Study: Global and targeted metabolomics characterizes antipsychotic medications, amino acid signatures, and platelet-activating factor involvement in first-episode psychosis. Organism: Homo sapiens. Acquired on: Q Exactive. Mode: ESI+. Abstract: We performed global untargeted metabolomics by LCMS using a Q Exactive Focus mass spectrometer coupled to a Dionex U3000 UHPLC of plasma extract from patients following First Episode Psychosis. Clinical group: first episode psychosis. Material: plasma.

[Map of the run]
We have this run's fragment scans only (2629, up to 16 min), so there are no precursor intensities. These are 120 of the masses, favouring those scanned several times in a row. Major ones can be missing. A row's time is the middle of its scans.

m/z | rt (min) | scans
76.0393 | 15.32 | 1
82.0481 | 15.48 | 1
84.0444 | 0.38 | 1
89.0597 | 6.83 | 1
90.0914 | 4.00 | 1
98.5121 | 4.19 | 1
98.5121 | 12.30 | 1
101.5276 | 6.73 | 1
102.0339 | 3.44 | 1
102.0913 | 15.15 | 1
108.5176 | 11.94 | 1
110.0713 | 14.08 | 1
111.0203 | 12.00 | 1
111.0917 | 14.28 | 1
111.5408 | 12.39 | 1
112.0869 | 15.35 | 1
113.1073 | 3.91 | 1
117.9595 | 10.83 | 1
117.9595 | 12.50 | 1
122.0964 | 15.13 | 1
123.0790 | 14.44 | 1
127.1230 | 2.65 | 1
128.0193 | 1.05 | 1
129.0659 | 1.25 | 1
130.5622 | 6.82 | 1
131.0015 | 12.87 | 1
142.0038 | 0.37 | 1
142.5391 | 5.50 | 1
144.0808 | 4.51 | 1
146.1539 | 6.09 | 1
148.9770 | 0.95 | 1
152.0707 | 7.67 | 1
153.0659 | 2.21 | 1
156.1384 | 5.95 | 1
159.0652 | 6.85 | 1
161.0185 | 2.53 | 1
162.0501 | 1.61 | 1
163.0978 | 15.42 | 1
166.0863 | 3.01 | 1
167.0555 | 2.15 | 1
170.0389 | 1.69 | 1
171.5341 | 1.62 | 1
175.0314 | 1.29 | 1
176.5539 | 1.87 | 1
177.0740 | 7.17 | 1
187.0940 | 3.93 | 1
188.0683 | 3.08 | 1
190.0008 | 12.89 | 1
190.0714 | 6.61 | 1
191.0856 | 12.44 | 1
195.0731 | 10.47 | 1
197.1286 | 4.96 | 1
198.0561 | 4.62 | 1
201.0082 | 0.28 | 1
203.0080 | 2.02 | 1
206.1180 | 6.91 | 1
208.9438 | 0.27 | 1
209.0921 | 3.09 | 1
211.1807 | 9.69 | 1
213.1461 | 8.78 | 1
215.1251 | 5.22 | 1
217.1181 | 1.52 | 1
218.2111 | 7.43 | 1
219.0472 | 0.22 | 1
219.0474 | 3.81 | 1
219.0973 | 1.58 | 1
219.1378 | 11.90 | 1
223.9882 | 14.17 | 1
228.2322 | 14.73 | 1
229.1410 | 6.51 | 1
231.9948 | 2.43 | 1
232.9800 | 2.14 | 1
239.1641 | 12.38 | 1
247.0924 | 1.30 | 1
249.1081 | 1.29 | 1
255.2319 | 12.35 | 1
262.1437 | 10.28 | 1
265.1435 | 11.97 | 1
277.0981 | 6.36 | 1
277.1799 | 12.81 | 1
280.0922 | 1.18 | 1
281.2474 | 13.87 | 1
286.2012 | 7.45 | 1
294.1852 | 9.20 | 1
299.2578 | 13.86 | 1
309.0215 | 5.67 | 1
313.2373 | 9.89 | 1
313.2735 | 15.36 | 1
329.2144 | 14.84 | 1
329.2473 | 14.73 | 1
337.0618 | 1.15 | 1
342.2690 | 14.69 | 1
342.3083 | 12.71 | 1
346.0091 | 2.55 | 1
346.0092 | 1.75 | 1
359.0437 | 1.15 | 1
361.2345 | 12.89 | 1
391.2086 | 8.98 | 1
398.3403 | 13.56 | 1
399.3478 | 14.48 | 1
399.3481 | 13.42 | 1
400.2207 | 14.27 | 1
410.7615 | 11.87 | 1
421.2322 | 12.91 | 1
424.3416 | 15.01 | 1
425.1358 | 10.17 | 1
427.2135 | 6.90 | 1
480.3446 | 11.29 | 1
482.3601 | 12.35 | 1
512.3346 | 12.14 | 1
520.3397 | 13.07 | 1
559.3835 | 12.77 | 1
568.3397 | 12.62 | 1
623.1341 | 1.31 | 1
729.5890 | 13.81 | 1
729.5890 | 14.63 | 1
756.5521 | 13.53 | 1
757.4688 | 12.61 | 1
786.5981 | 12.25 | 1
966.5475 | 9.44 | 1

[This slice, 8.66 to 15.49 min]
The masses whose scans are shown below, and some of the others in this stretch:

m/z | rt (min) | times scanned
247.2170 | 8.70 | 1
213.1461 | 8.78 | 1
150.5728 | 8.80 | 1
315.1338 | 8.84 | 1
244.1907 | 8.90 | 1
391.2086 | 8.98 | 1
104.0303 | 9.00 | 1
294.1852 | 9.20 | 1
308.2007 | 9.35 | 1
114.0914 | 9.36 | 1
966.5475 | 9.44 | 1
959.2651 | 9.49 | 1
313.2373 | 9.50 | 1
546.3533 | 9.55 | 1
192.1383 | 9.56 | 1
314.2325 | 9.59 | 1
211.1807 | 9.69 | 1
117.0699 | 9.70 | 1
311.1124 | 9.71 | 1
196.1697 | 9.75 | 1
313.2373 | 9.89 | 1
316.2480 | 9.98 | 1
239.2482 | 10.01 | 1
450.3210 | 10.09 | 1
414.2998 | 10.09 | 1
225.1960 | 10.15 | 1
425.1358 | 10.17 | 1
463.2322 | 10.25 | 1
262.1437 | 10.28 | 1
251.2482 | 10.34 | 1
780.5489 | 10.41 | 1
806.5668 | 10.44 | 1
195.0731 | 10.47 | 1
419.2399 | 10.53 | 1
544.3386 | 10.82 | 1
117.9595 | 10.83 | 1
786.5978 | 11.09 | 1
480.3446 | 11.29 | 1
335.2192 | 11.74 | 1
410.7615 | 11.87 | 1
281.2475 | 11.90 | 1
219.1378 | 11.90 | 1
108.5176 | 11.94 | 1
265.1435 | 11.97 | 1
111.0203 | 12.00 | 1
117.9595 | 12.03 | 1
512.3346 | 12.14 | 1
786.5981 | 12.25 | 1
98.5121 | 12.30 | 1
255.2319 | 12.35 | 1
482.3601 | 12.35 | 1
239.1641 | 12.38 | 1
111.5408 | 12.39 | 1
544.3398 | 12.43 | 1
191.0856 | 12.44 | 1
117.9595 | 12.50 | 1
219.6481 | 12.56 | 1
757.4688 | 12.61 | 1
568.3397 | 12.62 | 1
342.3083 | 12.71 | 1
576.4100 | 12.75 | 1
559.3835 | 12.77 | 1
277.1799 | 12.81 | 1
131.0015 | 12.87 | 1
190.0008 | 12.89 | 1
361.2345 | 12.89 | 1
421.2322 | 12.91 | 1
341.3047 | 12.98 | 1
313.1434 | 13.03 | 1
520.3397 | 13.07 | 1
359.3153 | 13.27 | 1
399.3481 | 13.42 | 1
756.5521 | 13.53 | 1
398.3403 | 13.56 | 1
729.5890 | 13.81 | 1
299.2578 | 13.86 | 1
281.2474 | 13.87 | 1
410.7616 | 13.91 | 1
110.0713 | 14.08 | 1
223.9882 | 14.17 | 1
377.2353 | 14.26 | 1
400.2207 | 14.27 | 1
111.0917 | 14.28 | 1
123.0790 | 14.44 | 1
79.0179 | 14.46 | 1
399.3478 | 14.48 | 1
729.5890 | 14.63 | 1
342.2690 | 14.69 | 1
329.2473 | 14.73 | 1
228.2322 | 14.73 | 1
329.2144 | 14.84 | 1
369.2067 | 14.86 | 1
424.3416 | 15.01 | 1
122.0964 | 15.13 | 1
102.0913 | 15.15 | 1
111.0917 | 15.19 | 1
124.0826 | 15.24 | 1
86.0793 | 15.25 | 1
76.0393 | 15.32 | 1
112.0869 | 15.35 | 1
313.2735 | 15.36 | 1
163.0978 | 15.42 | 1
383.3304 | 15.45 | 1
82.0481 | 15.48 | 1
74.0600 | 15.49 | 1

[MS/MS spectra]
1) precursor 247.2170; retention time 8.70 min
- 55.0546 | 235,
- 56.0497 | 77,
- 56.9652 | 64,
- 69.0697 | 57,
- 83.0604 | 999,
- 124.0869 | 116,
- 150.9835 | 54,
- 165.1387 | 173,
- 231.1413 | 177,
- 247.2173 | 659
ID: Ion formula probably C16H27N2+. Estimated probability 0.87.
Candidates for C16H26N2 [M+H]+, with the chance of each: 2-(dicyclohexylamino)but-2-enenitrile, CC=C(C#N)N(C1CCCCC1)C1CCCCC1 0.08; 3-(dicyclohexylamino)but-2-enenitrile, CC(=CC#N)N(C1CCCCC1)C1CCCCC1 0.05; something else 0.87
Fragment ions: 247.2173: C16H27N2+ precursor; 165.1387: C10H17N2+ loss of C6H10; 83.0604: C4H7N2+; 69.0697: C5H9+; 56.0497: C3H6N+; 55.0546: C4H7+

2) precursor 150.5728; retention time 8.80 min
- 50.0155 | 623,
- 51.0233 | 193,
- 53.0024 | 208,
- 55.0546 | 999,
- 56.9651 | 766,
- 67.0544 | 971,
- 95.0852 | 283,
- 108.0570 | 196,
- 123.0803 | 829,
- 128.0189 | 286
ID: Not annotated.

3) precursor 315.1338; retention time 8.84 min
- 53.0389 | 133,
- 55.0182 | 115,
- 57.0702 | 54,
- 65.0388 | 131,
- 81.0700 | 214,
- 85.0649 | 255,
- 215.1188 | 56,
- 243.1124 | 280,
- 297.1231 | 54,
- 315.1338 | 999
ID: Composition C17H19N2O4+; not identified further. Estimated probability 0.98.
Fragment ions: 315.1338: C17H19N2O4+ precursor; 297.1231: C17H17N2O3+ loss of H2O; 243.1124: C14H15N2O2+ loss of C3H4O2; 215.1188: C13H15N2O+; 85.0649: C5H9O+; 81.0700: C6H9+; 65.0388: C5H5+; 57.0702: C4H9+; 55.0182: C3H3O+; 53.0389: C4H5+

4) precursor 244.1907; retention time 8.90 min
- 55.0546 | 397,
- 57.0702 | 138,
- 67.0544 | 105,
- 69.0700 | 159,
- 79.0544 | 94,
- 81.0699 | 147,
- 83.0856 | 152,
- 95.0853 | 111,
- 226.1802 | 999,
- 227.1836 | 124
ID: Likely formula C13H25NO3 ([M+H]+, ion C13H26NO3+). Estimated probability 0.99.
Fragment ions: 226.1802: C13H24NO2+ loss of H2O; 95.0853: C7H11+; 83.0856: C6H11+; 81.0699: C6H9+; 79.0544: C6H7+; 69.0700: C5H9+; 67.0544: C5H7+; 57.0702: C4H9+; 55.0546: C4H7+

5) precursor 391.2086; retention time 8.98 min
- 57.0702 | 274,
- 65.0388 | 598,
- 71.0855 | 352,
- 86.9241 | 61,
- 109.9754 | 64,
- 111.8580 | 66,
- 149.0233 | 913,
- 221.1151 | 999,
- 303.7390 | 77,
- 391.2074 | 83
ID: Likely formula C20H32O6 ([M+Na]+, ion C20H32NaO6+). Estimated probability 0.91.
Fragment ions: 391.2074: C20H32NaO6+ precursor; 221.1151: C11H18NaO3+; 149.0233: C8H5O3+; 71.0855: C5H11+; 65.0388: C5H5+; 57.0702: C4H9+

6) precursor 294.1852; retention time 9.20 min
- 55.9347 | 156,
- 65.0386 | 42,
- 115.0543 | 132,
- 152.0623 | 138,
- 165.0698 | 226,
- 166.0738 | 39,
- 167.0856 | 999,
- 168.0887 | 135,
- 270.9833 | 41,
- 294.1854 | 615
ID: Composition C20H24NO+; not identified further. Estimated probability 0.99.
Fragment ions: 294.1854: C20H24NO+ precursor; 167.0856: C13H11+; 165.0698: C13H9+; 152.0623: C12H8+•; 115.0543: C9H7+; 65.0386: C5H5+

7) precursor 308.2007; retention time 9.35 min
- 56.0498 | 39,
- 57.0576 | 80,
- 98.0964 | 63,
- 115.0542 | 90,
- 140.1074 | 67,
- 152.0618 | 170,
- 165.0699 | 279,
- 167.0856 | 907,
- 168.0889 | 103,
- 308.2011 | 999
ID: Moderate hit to benztropine, CN1C2CCC1CC(OC(c1ccccc1)c1ccccc1)C2; C21H25NO as [M+H]+. The formula is firmer than the structure.
Fragment ions: 308.2011: C21H26NO+ precursor; 167.0856: C13H11+; 165.0699: C13H9+; 152.0618: C12H8+•; 140.1074: C8H14NO+; 98.0964: C6H12N+

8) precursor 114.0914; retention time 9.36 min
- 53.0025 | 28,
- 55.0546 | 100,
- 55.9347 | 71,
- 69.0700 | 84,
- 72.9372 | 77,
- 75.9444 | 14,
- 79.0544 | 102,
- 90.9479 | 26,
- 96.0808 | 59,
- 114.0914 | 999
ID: Composition C6H12NO+; not identified further. Estimated probability 1.00.
Fragment ions: 114.0914: C6H12NO+ precursor; 96.0808: C6H10N+ loss of H2O; 79.0544: C6H7+ loss of H2O + NH3; 69.0700: C5H9+ loss of CH3NO; 55.0546: C4H7+ loss of C2H5NO; 53.0025: C3HO+

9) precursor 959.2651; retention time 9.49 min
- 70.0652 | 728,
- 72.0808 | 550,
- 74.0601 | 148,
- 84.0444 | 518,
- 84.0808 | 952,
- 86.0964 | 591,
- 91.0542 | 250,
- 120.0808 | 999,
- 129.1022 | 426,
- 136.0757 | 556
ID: Fragments with one fitting formula: 136.0757 C8H10NO+, 129.1022 C6H13N2O+, 120.0808 C8H10N+, 91.0542 C7H7+, 86.0964 C5H12N+, 84.0808 C5H10N+, 84.0444 C4H6NO+, 74.0601 C3H8NO+, 72.0808 C4H10N+, 70.0652 C4H8N+. Possible markers: 136.0757 (tyrosine immonium), 120.0808 (phenylalanine immonium), 91.0542 (benzyl or tropylium).

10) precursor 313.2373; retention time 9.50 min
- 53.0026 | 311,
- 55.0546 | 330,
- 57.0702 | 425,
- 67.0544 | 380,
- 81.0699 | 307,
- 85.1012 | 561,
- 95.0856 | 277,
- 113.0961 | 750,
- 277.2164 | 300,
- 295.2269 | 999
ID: Composition C18H33O4+; not identified further. Estimated probability 0.99.
Candidates for C18H32O4 [M+H]+, with the chance of each: 10,12-dioxooctadecanoic acid, CCCCCCC(=O)CC(=O)CCCCCCCCC(=O)O 0.10; something else 0.90
Fragment ions: 295.2269: C18H31O3+ loss of H2O; 277.2164: C18H29O2+ loss of 2 H2O; 113.0961: C7H13O+; 95.0856: C7H11+; 85.1012: C6H13+; 81.0699: C6H9+; 67.0544: C5H7+; 57.0702: C4H9+; 55.0546: C4H7+; 53.0026: C3HO+

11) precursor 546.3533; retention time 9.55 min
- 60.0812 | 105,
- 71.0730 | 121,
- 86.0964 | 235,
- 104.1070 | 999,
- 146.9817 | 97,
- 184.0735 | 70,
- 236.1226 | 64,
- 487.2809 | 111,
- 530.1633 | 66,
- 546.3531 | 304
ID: Likely formula C26H54NO7P ([M+Na]+, ion C26H54NNaO7P+). Estimated probability 0.97.
Fragment ions: 546.3531: C26H54NNaO7P+ precursor; 487.2809: C23H45NaO7P+ loss of C3H9N; 146.9817: C2H5NaO4P+; 104.1070: C5H14NO+; 86.0964: C5H12N+; 60.0812: C3H10N+

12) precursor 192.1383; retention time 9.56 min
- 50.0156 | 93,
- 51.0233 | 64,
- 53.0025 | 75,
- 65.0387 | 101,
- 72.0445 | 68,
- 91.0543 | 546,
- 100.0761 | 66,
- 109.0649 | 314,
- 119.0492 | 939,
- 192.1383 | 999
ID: Putatively DEET (C12H17NO, [M+H]+): CCN(CC)C(=O)c1cccc(C)c1.
Fragment ions: 192.1383: C12H18NO+ precursor; 119.0492: C8H7O+ loss of C4H11N; 109.0649: C7H9O+ loss of C5H9N; 100.0761: C5H10NO+ loss of C7H8; 91.0543: C7H7+; 72.0445: C3H6NO+; 65.0387: C5H5+

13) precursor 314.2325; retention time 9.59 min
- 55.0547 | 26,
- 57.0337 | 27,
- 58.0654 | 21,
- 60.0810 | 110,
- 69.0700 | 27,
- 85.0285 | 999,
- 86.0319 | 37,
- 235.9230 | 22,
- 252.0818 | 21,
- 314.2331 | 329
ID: Composition C17H32NO4+; not identified further. Estimated probability 1.00.
Fragment ions: 314.2331: C17H32NO4+ precursor; 85.0285: C4H5O2+; 60.0810: C3H10N+

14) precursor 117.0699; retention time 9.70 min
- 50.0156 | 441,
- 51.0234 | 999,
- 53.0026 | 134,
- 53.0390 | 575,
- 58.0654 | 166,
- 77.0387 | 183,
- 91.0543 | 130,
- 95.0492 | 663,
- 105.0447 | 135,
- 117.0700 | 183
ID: Composition C9H9+; not identified further. Estimated probability 0.97.
Fragment ions: 117.0700: C9H9+ precursor; 91.0543: C7H7+ loss of C2H2; 77.0387: C6H5+ loss of C3H4; 53.0390: C4H5+ loss of C5H4; 51.0234: C4H3+ loss of C5H6; 50.0156: C4H2+•

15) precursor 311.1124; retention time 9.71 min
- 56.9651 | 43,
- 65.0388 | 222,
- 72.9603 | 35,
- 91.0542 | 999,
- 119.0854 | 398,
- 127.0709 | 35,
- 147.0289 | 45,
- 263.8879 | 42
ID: Likely formula C15H18O7 ([M+H]+, ion C15H19O7+). Estimated probability 0.88.
Fragment ions: 147.0289: C5H7O5+; 119.0854: C9H11+; 91.0542: C7H7+; 65.0388: C5H5+

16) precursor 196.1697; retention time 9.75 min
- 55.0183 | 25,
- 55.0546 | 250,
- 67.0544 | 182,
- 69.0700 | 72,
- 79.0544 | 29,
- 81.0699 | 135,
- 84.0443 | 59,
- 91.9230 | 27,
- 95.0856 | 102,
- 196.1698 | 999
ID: Likely formula C12H21NO ([M+H]+, ion C12H22NO+). Estimated probability 0.74.
Candidates for C12H21NO [M+H]+, with the chance of each: 5-[(E)-oct-1-enyl]pyrrolidin-2-one, CCCCCCC=CC1CCC(=O)N1 0.16; something else 0.84
Fragment ions: 196.1698: C12H22NO+ precursor; 95.0856: C7H11+; 84.0443: C4H6NO+; 81.0699: C6H9+; 79.0544: C6H7+; 69.0700: C5H9+; 67.0544: C5H7+; 55.0546: C4H7+; 55.0183: C3H3O+

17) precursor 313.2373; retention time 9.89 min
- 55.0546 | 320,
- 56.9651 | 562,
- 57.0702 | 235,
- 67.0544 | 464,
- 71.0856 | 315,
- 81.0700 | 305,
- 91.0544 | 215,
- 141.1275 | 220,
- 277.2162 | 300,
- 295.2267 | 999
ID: Likely formula C18H32O4 ([M+H]+, ion C18H33O4+). Estimated probability 0.74.
Fragment ions: 295.2267: C18H31O3+ loss of H2O; 277.2162: C18H29O2+ loss of 2 H2O; 141.1275: C9H17O+; 91.0544: C7H7+; 81.0700: C6H9+; 71.0856: C5H11+; 67.0544: C5H7+; 57.0702: C4H9+; 55.0546: C4H7+

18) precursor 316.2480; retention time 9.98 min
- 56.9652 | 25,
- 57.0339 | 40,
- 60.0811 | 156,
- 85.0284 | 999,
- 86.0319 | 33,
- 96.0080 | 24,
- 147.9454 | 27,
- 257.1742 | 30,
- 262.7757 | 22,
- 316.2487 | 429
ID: CAR 10:0, C17H33NO4, [M+H]+; acylcarnitine by its class-specific fragments.
Fragment ions: 316.2487: C17H34NO4+ precursor; 85.0284: C4H5O2+; 60.0811: C3H10N+

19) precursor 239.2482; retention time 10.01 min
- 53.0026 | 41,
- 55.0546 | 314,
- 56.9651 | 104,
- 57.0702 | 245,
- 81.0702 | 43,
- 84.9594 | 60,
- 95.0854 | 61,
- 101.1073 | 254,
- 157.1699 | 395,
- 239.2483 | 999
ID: Composition C15H31N2+; not identified further. Estimated probability 0.97.
Fragment ions: 239.2483: C15H31N2+ precursor; 157.1699: C9H21N2+ loss of C6H10; 101.1073: C5H13N2+; 95.0854: C7H11+; 81.0702: C6H9+; 57.0702: C4H9+; 55.0546: C4H7+

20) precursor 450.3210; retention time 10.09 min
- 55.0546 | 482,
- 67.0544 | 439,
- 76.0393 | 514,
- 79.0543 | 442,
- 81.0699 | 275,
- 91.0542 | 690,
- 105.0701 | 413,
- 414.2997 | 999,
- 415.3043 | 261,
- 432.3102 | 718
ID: Composition C26H44NO5+; not identified further. Estimated probability 1.00. Class: Steroids and steroid derivatives.
Fragment ions: 432.3102: C26H42NO4+ loss of H2O; 414.2997: C26H40NO3+ loss of 2 H2O; 105.0701: C8H9+; 91.0542: C7H7+; 81.0699: C6H9+; 79.0543: C6H7+; 76.0393: C2H6NO2+; 67.0544: C5H7+; 55.0546: C4H7+

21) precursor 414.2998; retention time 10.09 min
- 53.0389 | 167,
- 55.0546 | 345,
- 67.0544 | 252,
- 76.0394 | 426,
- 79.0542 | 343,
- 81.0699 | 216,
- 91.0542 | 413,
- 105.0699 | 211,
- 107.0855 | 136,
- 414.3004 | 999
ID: Composition C26H40NO3+; not identified further. Estimated probability 1.00.
Fragment ions: 414.3004: C26H40NO3+ precursor; 107.0855: C8H11+; 105.0699: C8H9+; 91.0542: C7H7+; 81.0699: C6H9+; 79.0542: C6H7+; 76.0394: C2H6NO2+; 67.0544: C5H7+; 55.0546: C4H7+; 53.0389: C4H5+

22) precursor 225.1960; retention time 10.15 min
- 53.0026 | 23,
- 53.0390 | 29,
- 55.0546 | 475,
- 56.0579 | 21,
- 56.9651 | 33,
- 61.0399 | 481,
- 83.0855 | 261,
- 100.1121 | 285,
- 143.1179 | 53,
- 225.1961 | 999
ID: [M+H]+, C13H24N2O, O=C(NC1CCCCC1)NC1CCCCC1, Dicyclohexylurea [level 2].
Fragment ions: 225.1961: C13H25N2O+ precursor; 143.1179: C7H15N2O+ loss of C6H10; 100.1121: C6H14N+; 83.0855: C6H11+; 55.0546: C4H7+

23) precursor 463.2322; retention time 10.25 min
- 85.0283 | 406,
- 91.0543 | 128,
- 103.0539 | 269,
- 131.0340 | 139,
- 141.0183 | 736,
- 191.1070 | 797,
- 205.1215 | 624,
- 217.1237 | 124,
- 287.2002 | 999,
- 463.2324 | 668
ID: Composition C25H35O8+; not identified further. Estimated probability 0.91.
Fragment ions: 463.2324: C25H35O8+ precursor; 287.2002: C19H27O2+; 205.1215: C13H17O2+; 191.1070: C12H15O2+; 141.0183: C6H5O4+; 131.0340: C5H7O4+; 103.0539: C8H7+; 91.0543: C7H7+; 85.0283: C4H5O2+

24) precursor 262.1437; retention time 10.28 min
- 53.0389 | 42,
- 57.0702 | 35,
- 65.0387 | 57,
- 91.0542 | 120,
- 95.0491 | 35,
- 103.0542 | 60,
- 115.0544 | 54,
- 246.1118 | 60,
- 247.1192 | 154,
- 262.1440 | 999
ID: Likely formula C15H19NO3 ([M+H]+, ion C15H20NO3+). Estimated probability 0.82.
Fragment ions: 262.1440: C15H20NO3+ precursor; 247.1192: C14H17NO3+•; 246.1118: C14H16NO3+ loss of CH4; 115.0544: C9H7+; 103.0542: C8H7+; 95.0491: C6H7O+; 91.0542: C7H7+; 65.0387: C5H5+; 57.0702: C4H9+; 53.0389: C4H5+

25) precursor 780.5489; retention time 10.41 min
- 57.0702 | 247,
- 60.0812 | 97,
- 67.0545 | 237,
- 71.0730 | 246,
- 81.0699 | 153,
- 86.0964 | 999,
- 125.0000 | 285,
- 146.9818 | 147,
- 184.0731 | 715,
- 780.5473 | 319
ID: A weak lead: PC 36:5, C44H78NO8P, [M+H]+. Estimated probability 0.67.
Fragment ions: 780.5473: C44H79NO8P+ precursor; 184.0731: C5H15NO4P+; 125.0000: C2H6O4P+; 86.0964: C5H12N+; 81.0699: C6H9+; 67.0545: C5H7+; 60.0812: C3H10N+; 57.0702: C4H9+

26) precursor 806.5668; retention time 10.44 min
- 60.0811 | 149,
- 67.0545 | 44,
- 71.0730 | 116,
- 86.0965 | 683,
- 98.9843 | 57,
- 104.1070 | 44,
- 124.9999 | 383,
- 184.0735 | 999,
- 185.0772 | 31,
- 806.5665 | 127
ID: Probably PC 38:6, C46H80NO8P, as [M+H]+. Estimated probability 0.81.
Fragment ions: 806.5665: C46H81NO8P+ precursor; 184.0735: C5H15NO4P+; 124.9999: C2H6O4P+; 104.1070: C5H14NO+; 98.9843: H4O4P+; 86.0965: C5H12N+; 67.0545: C5H7+; 60.0811: C3H10N+

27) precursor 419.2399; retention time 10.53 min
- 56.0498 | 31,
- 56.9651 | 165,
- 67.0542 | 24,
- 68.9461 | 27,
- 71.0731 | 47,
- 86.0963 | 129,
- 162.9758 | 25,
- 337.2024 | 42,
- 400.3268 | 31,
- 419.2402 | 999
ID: Fragments with one fitting formula: 86.0963 C5H12N+, 67.0542 C5H7+, 56.0498 C3H6N+. Possible markers: 86.0963 (leucine or isoleucine immonium).

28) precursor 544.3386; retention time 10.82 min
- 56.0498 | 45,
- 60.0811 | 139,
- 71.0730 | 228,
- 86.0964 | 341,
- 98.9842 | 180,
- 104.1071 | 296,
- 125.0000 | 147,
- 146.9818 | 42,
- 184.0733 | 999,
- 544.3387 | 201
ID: Ion formula probably C26H52NNaO7P+. Another ion of the same compound would help confirm this. Estimated probability 0.88.
Fragment ions: 544.3387: C26H52NNaO7P+ precursor; 146.9818: C2H5NaO4P+; 104.1071: C5H14NO+; 86.0964: C5H12N+; 60.0811: C3H10N+; 56.0498: C3H6N+

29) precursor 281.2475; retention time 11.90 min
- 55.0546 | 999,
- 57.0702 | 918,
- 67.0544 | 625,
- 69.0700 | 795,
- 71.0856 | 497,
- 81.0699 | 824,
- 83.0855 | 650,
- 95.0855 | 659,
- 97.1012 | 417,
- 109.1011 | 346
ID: Composition C18H33O2+; not identified further. Estimated probability 1.00.
Fragment ions: 109.1011: C8H13+; 97.1012: C7H13+; 95.0855: C7H11+; 83.0855: C6H11+; 81.0699: C6H9+; 71.0856: C5H11+; 69.0700: C5H9+; 67.0544: C5H7+; 57.0702: C4H9+; 55.0546: C4H7+

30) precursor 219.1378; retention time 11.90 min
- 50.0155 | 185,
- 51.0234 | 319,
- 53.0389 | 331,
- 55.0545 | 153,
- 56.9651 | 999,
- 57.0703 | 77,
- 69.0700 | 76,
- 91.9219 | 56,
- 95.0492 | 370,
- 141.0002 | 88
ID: Ion formula probably C14H19O2+. Estimated probability 0.67.
Fragment ions: 95.0492: C6H7O+; 69.0700: C5H9+; 57.0703: C4H9+; 55.0545: C4H7+; 53.0389: C4H5+; 51.0234: C4H3+; 50.0155: C4H2+•

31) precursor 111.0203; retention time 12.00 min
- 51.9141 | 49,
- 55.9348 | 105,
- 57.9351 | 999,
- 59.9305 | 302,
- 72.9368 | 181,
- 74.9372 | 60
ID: Reads as inorganic or metal-containing ion. Estimated probability 0.80.

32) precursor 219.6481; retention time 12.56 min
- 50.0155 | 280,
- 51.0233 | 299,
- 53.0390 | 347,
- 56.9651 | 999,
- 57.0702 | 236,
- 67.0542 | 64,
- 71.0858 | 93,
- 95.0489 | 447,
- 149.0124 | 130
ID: No annotation.

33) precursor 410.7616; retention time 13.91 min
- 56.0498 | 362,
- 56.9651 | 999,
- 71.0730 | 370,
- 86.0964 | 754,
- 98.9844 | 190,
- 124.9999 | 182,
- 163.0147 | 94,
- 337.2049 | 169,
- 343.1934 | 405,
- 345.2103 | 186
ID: Fragments with one fitting formula: 86.0964 C5H12N+, 56.0498 C3H6N+. Possible markers: 86.0964 (leucine or isoleucine immonium).

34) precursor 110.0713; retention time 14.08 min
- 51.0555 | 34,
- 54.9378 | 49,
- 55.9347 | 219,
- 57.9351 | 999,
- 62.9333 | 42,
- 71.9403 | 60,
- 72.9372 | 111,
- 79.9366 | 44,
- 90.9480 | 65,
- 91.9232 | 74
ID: Reads as inorganic or metal-containing ion. Estimated probability 0.80.

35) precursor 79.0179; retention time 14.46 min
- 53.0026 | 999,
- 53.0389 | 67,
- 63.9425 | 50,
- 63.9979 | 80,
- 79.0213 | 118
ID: Likely formula C5H2O ([M+H]+, ion C5H3O+). Estimated probability 0.75.
Fragment ions: 53.0026: C3HO+ loss of C2H2

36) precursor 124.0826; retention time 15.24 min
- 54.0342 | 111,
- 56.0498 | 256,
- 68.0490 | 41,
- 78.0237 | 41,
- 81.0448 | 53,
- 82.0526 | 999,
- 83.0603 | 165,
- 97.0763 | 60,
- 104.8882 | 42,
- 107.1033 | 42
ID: Unknown.

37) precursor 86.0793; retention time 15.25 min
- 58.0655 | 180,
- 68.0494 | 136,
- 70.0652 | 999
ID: Ion formula probably C4H9N2+. The selected precursor is its M+1 isotope peak.

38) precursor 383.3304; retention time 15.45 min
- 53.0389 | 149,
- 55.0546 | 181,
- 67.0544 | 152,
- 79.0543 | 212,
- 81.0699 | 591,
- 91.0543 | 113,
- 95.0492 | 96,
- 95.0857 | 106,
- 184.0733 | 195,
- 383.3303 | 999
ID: Fragments with one fitting formula: 95.0857 C7H11+, 95.0492 C6H7O+, 91.0543 C7H7+, 81.0699 C6H9+, 79.0543 C6H7+, 67.0544 C5H7+, 55.0546 C4H7+, 53.0389 C4H5+. Possible markers: 91.0543 (benzyl or tropylium).

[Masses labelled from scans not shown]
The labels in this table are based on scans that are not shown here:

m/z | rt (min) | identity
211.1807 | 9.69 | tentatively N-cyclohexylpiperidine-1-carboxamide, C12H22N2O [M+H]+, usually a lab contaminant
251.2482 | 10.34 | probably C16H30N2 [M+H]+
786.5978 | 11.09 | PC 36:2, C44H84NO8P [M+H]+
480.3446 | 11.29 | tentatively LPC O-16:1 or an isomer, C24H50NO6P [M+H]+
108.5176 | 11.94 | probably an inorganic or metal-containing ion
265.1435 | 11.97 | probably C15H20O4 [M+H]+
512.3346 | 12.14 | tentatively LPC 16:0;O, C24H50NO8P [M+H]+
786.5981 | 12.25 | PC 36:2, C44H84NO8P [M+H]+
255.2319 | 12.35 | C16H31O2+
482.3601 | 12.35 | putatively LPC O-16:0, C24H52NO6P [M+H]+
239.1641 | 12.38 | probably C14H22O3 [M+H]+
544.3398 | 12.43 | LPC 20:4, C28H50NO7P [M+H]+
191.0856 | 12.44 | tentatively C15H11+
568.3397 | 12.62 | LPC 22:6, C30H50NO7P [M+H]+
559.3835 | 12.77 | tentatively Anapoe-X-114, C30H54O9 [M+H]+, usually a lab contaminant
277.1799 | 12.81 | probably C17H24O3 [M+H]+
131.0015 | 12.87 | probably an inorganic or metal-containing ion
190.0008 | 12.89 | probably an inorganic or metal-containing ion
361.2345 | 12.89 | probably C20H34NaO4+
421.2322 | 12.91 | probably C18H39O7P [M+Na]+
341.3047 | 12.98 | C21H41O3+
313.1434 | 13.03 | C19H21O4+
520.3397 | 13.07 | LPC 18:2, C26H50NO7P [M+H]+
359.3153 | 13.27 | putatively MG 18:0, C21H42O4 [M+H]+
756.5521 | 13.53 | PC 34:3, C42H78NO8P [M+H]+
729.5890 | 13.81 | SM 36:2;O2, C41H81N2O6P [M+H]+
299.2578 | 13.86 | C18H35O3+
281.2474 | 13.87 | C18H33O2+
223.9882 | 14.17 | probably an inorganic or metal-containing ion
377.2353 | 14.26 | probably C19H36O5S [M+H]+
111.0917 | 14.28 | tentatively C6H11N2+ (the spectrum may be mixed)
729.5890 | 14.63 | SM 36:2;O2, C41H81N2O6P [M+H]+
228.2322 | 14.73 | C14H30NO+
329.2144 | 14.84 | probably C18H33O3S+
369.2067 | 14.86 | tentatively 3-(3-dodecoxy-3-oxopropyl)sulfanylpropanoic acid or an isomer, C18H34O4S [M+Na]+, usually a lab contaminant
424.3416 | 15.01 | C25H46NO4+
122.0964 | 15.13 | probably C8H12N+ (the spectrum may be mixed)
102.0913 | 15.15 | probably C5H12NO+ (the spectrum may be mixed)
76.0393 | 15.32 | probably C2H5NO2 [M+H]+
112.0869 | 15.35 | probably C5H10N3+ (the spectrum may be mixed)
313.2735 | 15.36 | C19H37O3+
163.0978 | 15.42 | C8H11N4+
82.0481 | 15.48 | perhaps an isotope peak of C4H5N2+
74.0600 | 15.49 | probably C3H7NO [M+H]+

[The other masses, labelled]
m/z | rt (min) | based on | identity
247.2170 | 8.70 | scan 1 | tentatively C16H27N2+
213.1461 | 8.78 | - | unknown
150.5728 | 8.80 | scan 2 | unknown
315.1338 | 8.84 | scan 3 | C17H19N2O4+
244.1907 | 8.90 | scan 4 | probably C13H25NO3 [M+H]+
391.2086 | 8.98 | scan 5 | probably C20H32O6 [M+Na]+
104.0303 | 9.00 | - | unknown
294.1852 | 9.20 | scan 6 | C20H24NO+
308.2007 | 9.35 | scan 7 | tentatively benztropine or an isomer, C21H25NO [M+H]+
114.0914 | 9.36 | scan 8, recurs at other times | C6H12NO+ (perhaps background, or a peak's tail)
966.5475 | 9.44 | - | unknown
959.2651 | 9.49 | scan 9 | unknown
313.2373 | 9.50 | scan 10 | C18H33O4+
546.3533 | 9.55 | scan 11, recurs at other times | probably C26H54NO7P [M+Na]+ (perhaps background, or a peak's tail)
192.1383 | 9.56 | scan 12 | putatively DEET, C12H17NO [M+H]+
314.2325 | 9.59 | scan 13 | C17H32NO4+
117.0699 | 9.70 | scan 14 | C9H9+
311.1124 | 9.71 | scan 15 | probably C15H18O7 [M+H]+
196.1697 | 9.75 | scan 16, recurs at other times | probably C12H21NO [M+H]+ (perhaps background, or a peak's tail)
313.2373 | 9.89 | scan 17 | probably C18H32O4 [M+H]+
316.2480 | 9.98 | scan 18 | CAR 10:0, C17H33NO4 [M+H]+
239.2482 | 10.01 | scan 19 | C15H31N2+
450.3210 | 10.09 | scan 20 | C26H44NO5+
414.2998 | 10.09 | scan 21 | C26H40NO3+
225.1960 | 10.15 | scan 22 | putatively Dicyclohexylurea, C13H24N2O [M+H]+, usually a lab contaminant
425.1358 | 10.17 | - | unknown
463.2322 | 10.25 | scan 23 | C25H35O8+
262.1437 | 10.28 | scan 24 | probably C15H19NO3 [M+H]+
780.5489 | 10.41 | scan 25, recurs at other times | tentatively PC 36:5, C44H78NO8P [M+H]+ (perhaps background, or a peak's tail)
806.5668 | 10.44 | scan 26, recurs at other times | likely PC 38:6, C46H80NO8P [M+H]+ (perhaps background, or a peak's tail)
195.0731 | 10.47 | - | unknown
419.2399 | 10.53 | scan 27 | unknown
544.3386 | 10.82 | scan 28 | tentatively C26H52NNaO7P+
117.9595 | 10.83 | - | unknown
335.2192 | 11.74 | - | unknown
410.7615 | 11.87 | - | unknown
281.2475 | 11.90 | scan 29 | C18H33O2+
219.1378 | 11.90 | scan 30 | tentatively C14H19O2+
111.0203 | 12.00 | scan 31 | probably an inorganic or metal-containing ion
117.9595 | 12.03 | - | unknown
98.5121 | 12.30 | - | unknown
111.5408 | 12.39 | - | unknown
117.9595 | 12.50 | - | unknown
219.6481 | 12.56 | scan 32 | unknown
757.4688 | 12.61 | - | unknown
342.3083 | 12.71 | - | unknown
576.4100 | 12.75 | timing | probably [M+NH4]+ of the molecule that gives 559.3835 (tentatively Anapoe-X-114), usually a lab contaminant
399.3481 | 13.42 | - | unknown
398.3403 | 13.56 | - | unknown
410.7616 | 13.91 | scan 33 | unknown
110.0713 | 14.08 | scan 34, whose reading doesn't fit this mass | unknown
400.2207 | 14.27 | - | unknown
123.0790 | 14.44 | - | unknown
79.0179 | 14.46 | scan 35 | probably C5H2O [M+H]+
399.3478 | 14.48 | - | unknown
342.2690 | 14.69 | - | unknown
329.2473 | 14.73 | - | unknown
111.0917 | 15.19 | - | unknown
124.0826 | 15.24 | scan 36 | unknown
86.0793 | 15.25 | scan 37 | perhaps an isotope peak of C4H9N2+
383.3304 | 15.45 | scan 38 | unknown

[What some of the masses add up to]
- At 12.77 min, 2 masses probably come from one molecule, tentatively Anapoe-X-114 (C30H54O9), usually a lab contaminant: 559.3835 [M+H]+ and 576.4100 [M+NH4]+.